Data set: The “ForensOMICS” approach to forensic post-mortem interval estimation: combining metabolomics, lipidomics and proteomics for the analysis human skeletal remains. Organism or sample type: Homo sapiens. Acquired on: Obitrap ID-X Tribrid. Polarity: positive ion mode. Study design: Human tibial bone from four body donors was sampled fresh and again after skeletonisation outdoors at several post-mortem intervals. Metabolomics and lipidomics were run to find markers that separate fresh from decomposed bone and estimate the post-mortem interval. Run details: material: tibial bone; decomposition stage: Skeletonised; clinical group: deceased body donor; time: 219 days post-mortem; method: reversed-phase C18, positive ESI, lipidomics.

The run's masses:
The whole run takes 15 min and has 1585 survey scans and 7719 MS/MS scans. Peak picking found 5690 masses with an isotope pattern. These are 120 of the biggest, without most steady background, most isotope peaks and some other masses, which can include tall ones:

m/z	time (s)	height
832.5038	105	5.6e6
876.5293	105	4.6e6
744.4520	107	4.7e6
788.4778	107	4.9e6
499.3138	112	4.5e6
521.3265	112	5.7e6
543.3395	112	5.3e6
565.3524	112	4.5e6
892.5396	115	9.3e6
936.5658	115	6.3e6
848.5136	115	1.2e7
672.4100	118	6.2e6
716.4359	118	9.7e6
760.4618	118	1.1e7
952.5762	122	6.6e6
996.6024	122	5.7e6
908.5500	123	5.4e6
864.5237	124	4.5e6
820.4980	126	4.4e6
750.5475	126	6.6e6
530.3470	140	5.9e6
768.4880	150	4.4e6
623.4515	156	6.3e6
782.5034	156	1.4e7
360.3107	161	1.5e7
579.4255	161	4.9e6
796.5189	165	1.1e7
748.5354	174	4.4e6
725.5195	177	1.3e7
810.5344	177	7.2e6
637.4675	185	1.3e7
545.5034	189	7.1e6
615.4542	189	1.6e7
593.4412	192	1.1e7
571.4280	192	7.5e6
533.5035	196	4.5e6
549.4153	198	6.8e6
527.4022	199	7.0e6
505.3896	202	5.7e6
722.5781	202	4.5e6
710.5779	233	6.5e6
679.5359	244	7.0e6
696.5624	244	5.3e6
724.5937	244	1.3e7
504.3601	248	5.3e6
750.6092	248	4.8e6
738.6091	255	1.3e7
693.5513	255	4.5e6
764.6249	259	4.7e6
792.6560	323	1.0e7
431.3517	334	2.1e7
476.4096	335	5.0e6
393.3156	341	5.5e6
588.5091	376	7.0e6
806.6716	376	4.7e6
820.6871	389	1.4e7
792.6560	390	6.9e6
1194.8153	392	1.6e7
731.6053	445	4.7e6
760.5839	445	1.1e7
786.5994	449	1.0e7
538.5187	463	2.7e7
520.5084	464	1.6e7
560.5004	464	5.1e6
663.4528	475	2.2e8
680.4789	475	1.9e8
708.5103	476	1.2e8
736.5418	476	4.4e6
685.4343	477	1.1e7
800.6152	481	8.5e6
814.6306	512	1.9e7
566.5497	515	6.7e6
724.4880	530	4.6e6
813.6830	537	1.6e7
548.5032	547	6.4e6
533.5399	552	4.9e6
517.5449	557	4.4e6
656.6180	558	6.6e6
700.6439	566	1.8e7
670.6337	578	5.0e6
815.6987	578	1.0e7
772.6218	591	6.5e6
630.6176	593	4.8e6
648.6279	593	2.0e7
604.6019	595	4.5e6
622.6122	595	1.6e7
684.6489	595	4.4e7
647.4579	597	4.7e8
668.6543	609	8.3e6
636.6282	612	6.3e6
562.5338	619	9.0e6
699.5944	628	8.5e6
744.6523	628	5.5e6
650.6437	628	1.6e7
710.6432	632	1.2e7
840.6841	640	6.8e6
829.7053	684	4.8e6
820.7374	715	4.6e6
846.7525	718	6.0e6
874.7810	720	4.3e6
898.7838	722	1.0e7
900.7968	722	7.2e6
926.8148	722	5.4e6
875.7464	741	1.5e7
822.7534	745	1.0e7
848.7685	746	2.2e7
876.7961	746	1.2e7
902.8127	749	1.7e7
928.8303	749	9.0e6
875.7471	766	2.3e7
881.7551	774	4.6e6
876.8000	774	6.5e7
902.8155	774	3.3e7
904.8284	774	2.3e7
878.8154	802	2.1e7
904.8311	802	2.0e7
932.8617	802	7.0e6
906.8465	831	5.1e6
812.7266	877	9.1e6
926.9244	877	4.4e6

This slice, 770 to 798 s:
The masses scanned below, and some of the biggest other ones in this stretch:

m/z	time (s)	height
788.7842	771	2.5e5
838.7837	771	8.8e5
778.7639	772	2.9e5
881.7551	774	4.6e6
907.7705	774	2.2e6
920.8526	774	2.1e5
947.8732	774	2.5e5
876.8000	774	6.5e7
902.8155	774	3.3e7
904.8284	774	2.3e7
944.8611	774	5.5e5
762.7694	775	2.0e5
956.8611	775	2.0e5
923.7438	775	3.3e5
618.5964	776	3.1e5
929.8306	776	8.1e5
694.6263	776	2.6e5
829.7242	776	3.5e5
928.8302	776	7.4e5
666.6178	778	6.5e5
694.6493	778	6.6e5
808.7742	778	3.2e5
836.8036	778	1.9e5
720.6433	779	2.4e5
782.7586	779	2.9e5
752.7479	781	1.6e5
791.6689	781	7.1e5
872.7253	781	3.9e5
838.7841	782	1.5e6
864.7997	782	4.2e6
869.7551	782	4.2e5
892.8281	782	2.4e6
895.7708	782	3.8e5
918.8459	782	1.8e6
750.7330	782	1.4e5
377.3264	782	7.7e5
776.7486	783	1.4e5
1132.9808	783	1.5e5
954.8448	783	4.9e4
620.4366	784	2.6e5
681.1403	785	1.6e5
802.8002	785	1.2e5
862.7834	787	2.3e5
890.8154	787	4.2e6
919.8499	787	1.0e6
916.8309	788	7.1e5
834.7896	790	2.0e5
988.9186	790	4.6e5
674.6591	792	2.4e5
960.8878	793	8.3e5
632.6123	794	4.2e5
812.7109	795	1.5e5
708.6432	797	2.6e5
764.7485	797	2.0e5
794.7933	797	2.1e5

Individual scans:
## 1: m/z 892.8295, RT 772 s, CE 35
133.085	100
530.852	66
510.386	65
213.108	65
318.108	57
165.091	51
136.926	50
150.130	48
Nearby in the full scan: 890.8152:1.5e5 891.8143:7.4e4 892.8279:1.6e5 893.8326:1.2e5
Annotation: Ion formula C56H110NO6+; adduct and structure open. This scan alone may not settle the call. Much of the strong signal is not assigned to this ion.

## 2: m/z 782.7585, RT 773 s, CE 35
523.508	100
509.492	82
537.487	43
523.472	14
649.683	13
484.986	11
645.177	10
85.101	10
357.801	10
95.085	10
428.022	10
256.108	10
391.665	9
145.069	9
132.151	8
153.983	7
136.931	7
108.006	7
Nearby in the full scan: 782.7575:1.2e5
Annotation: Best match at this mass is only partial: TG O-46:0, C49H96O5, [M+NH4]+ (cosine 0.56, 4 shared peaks). Formula: undetermined. Small ions: 95.085 C7H11+, 85.101 C6H13+.

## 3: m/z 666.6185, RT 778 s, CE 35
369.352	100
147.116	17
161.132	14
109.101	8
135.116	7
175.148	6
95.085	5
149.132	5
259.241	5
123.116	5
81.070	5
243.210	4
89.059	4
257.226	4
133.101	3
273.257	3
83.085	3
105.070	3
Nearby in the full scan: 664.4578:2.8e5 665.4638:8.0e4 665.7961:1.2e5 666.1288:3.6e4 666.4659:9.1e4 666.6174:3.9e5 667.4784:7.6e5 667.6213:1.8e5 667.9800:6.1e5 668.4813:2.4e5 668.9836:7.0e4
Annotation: Peaks explained: 369.352 C27H45+, 161.132 C12H17+, 147.116 C11H15+, 109.101 C8H13+. Level 3: CE 18:2 | C45H76O2 | [M+NH4]+. Double-bond position and branching are not determined.

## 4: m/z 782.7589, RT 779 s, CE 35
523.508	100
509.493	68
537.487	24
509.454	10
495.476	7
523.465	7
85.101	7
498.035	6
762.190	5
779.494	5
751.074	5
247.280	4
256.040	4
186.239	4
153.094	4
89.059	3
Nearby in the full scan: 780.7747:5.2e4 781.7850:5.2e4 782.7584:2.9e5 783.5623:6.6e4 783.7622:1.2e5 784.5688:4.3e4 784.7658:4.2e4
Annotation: Assigned ions: 523.508 C34H67O3+, 509.493 C33H65O3+, 495.476 C32H63O3+, 85.101 C6H13+. C49H100NO5+; most likely C49H96O5 as [M+NH4]+. No structure assigned. Likely class: Glycerolipids.

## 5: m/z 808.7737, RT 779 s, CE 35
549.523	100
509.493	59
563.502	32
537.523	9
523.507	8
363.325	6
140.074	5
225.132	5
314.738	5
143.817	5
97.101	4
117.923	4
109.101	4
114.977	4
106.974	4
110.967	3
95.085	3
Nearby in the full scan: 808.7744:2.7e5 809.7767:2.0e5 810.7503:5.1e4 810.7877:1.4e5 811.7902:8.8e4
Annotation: Fragments: 549.523 C36H69O3+, 509.493 C33H65O3+. C51H102NO5+; most likely C51H98O5 as [M+NH4]+. No structure assigned. Likely class: Glycerolipids.

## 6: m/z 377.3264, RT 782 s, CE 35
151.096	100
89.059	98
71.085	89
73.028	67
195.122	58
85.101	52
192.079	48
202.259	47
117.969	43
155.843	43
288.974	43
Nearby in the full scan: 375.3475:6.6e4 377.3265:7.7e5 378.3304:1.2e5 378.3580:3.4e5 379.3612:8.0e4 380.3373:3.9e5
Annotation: Peaks explained: 151.096 C6H15O4+, 71.085 C5H11+. Tentative composition C21H45O5+.

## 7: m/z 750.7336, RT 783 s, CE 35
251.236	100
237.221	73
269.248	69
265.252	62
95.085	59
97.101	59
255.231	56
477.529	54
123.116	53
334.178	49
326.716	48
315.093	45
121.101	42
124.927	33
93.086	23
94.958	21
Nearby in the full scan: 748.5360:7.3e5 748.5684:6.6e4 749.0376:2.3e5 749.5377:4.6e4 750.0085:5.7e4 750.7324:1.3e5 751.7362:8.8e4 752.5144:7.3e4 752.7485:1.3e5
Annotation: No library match. Formula: undetermined. Small ions: 123.116 C9H15+, 121.101 C9H13+, 97.101 C7H13+, 95.085 C7H11+.

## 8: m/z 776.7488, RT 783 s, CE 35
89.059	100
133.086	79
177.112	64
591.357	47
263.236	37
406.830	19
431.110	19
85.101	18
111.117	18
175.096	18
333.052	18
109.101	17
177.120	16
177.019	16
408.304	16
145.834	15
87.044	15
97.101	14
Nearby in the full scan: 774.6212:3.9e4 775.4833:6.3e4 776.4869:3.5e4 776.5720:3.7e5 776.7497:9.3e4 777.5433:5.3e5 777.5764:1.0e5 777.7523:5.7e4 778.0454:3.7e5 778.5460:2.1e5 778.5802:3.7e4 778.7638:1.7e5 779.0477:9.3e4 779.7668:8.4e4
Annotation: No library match. Formula: undetermined. Small ions: 111.117 C8H15+, 109.101 C8H13+, 89.059 C4H9O2+, 87.044 C4H7O2+, 85.101 C6H13+. Commonly read as 89.059 (polyethylene glycol unit), though other structures fit. The spectrum may be mixed.

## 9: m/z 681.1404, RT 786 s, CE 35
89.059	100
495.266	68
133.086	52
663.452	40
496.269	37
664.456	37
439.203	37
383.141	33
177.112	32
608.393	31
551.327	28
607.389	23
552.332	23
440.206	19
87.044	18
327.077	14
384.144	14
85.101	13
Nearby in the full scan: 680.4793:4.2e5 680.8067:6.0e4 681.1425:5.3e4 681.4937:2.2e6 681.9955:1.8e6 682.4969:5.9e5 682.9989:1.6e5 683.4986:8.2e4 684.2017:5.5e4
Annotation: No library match. Formula: undetermined. Small ions: 89.059 C4H9O2+, 87.044 C4H7O2+, 85.101 C6H13+. Commonly read as 89.059 (polyethylene glycol unit), though other structures fit. The spectrum may be mixed.

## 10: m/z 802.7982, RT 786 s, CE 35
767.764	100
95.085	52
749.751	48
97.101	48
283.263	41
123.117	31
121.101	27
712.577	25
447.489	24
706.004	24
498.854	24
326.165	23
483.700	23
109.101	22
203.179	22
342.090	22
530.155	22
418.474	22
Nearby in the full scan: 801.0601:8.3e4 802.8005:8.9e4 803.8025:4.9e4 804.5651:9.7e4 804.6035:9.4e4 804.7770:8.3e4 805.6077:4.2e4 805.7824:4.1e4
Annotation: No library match. Formula: undetermined. Small ions: 123.117 C9H15+, 121.101 C9H13+, 109.101 C8H13+, 97.101 C7H13+, 95.085 C7H11+.

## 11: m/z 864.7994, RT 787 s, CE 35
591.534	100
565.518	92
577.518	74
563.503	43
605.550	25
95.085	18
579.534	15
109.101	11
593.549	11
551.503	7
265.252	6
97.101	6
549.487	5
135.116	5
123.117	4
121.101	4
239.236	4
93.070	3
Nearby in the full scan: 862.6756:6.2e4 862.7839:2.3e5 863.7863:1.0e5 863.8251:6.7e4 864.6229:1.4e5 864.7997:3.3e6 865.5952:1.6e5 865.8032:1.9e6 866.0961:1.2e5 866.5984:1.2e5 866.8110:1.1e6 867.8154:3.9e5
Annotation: Peaks explained: 591.534 C38H71O4+, 565.518 C36H69O4+. [M+NH4]+ of TG 51:1, C54H102O6 (rule-based lipid annotation). Only the total of carbons and double bonds is known.

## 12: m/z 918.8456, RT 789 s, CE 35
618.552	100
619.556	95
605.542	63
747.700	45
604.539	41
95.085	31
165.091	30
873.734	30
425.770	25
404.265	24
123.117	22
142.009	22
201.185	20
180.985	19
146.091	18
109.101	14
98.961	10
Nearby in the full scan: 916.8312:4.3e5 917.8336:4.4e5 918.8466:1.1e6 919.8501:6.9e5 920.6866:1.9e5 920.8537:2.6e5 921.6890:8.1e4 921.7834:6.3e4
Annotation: Assigned ions: 201.185 C12H25O2+, 165.091 C10H13O2+, 123.117 C9H15+, 109.101 C8H13+, 95.085 C7H11+. Tentative composition C58H112NO6+.

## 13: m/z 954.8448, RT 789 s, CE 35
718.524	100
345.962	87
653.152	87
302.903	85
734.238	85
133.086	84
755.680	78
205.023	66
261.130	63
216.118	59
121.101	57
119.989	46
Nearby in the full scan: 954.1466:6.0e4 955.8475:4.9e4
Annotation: Tentative composition C61H112NO6+. This scan alone may not settle the call. Much of the strong signal is not assigned to this ion.

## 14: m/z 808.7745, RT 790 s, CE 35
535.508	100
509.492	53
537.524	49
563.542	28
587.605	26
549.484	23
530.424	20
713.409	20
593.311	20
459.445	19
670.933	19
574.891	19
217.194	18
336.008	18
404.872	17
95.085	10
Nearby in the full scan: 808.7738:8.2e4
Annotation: Fragments: 537.524 C35H69O3+, 535.508 C35H67O3+, 509.492 C33H65O3+, 217.194 C16H25+, 95.085 C7H11+. Tentative composition C51H102NO5+.

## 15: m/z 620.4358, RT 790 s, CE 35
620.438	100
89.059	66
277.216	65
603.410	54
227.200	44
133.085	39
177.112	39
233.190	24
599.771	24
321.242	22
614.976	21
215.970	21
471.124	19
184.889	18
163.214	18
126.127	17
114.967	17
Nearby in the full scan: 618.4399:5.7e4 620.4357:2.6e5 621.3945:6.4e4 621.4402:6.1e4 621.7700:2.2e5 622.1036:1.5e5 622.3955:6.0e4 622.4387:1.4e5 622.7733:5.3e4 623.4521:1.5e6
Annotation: Fragment formulas: 603.410 C32H59O10+, 277.216 C18H29O2+, 227.200 C14H27O2+, 89.059 C4H9O2+. Ion formula C32H62NO10+; adduct and structure open.

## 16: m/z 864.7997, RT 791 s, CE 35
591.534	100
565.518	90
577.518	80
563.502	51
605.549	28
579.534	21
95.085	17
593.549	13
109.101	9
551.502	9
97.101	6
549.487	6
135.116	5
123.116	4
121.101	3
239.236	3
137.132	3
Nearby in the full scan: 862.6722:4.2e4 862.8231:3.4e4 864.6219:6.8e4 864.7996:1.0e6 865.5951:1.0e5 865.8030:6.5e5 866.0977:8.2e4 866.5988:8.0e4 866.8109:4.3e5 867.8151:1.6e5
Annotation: Assigned product ions: 591.534 C38H71O4+, 565.518 C36H69O4+. Level 3: TG 51:1 | C54H102O6 | [M+NH4]+.

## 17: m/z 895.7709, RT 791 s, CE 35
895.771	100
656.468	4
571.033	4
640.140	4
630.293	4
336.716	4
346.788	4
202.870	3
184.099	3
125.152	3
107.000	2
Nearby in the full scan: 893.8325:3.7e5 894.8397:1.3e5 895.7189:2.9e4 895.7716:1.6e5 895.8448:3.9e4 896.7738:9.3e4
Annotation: Ion formula C56H104NaO6+; adduct and structure open. This scan alone may not settle the call.

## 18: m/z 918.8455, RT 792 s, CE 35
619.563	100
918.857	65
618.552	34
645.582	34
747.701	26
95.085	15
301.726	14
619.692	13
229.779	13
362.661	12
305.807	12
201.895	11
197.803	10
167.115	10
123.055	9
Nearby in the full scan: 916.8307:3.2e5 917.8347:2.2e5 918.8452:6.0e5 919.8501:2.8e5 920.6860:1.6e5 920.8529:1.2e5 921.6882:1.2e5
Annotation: Fragment formulas: 645.582 C42H77O4+, 619.563 C40H75O4+. Tentative composition C58H112NO6+.

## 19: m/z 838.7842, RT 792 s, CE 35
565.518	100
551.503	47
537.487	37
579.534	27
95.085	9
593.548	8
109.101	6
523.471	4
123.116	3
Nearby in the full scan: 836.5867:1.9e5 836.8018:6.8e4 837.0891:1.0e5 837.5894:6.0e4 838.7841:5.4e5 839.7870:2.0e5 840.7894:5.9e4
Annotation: Fragment formulas: 565.518 C36H69O4+, 551.503 C35H67O4+, 537.487 C34H65O4+. Lipid: TG 49:0 (C52H100O6, [M+NH4]+).

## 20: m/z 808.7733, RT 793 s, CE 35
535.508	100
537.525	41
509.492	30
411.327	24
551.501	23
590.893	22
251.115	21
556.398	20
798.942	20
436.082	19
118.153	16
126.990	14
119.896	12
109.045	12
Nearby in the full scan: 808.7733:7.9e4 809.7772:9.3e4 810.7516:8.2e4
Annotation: Assigned product ions: 551.501 C35H67O4+, 535.508 C35H67O3+, 509.492 C33H65O3+. Tentative composition C51H102NO5+.

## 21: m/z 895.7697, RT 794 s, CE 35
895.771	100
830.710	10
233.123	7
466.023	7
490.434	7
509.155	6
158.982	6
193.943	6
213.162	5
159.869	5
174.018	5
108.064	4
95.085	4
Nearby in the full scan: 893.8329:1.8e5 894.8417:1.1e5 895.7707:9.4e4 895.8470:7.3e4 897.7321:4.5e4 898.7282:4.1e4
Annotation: Tentative composition C56H104NaO6+. This scan alone may not settle the call.

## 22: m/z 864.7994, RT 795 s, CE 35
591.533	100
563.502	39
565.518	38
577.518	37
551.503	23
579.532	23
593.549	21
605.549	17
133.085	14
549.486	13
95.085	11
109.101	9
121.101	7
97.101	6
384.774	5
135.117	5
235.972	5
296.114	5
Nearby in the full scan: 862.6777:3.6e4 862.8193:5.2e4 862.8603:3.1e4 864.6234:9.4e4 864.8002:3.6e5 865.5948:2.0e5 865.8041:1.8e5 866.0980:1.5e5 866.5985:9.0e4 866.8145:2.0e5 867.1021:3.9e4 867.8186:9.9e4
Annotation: Assigned ions: 591.533 C38H71O4+, 577.518 C37H69O4+, 565.518 C36H69O4+, 563.502 C36H67O4+. Lipid: TG 51:1 (C54H102O6, [M+NH4]+). Only the total of carbons and double bonds is known.

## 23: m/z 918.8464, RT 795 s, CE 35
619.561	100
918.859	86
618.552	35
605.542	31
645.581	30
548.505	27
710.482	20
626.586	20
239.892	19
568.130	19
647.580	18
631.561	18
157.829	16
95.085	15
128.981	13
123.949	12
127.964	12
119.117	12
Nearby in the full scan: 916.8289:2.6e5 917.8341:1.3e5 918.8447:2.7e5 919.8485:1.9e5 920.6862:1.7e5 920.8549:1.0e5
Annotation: Fragment formulas: 645.581 C42H77O4+, 128.981 C4HO5+, 95.085 C7H11+. Ion formula C58H112NO6+; adduct and structure open.

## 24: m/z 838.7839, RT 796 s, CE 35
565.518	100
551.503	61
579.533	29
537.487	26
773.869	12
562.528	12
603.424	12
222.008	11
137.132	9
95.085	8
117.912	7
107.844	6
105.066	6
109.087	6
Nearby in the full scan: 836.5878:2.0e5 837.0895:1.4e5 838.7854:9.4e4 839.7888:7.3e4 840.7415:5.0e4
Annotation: Level 3: TG 49:0 | C52H100O6 | [M+NH4]+. Only the total of carbons and double bonds is known.

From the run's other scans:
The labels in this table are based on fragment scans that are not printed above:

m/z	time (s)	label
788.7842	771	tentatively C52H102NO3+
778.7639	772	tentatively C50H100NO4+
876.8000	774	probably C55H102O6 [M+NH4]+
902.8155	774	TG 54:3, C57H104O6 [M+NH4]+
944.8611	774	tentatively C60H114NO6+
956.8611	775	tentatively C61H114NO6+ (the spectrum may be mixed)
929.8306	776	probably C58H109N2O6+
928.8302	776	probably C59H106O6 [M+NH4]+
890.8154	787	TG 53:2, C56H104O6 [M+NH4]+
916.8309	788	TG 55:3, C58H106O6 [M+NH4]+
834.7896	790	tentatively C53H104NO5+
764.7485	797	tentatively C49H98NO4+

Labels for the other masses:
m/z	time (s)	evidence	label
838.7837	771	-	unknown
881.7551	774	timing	probably [M+Na]+ of the molecule that gives 876.8000 (C55H102O6)
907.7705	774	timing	probably [M+Na]+ of the molecule that gives 902.8155 (TG 54:3)
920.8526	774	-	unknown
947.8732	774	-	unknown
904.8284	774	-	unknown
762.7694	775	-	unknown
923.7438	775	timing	probably [M+K]+ of the molecule that gives 902.8155 (TG 54:3)
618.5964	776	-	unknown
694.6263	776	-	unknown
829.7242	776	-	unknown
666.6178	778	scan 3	CE 18:2, C45H76O2 [M+NH4]+
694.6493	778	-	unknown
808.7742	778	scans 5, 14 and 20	probably C51H98O5 [M+NH4]+
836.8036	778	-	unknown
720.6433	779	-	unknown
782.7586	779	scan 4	probably C49H96O5 [M+NH4]+
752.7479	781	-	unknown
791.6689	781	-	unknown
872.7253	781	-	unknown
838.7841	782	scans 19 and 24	TG 49:0, C52H100O6 [M+NH4]+
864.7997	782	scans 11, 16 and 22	TG 51:1, C54H102O6 [M+NH4]+
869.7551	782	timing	probably [M+Na]+ of the molecule that gives 864.7997 (TG 51:1)
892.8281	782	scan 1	probably C56H110NO6+ (the spectrum may be mixed)
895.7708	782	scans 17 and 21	probably C56H104NaO6+
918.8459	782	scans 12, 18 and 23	tentatively C58H112NO6+
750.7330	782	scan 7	unknown
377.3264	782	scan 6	tentatively C21H45O5+
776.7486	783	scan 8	unknown
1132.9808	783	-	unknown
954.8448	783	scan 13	tentatively C61H112NO6+ (the spectrum may be mixed)
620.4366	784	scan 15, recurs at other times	C32H62NO10+ (perhaps background, or a peak's tail)
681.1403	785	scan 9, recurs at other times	unknown (perhaps background, or a peak's tail)
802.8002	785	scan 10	unknown
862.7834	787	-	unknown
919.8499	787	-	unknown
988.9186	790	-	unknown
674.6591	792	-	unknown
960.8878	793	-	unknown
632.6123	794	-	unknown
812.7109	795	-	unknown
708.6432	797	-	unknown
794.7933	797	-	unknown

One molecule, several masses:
- At 774 s, 3 masses probably come from one molecule, TG 54:3 (C57H104O6): 902.8155 [M+NH4]+, 907.7705 [M+Na]+ and 923.7438 [M+K]+.
- At 774 s, 2 masses probably come from one molecule, C55H102O6: 876.8000 [M+NH4]+ and 881.7551 [M+Na]+.
- At 782 s, 2 masses probably come from one molecule, TG 51:1 (C54H102O6): 864.7997 [M+NH4]+ and 869.7551 [M+Na]+.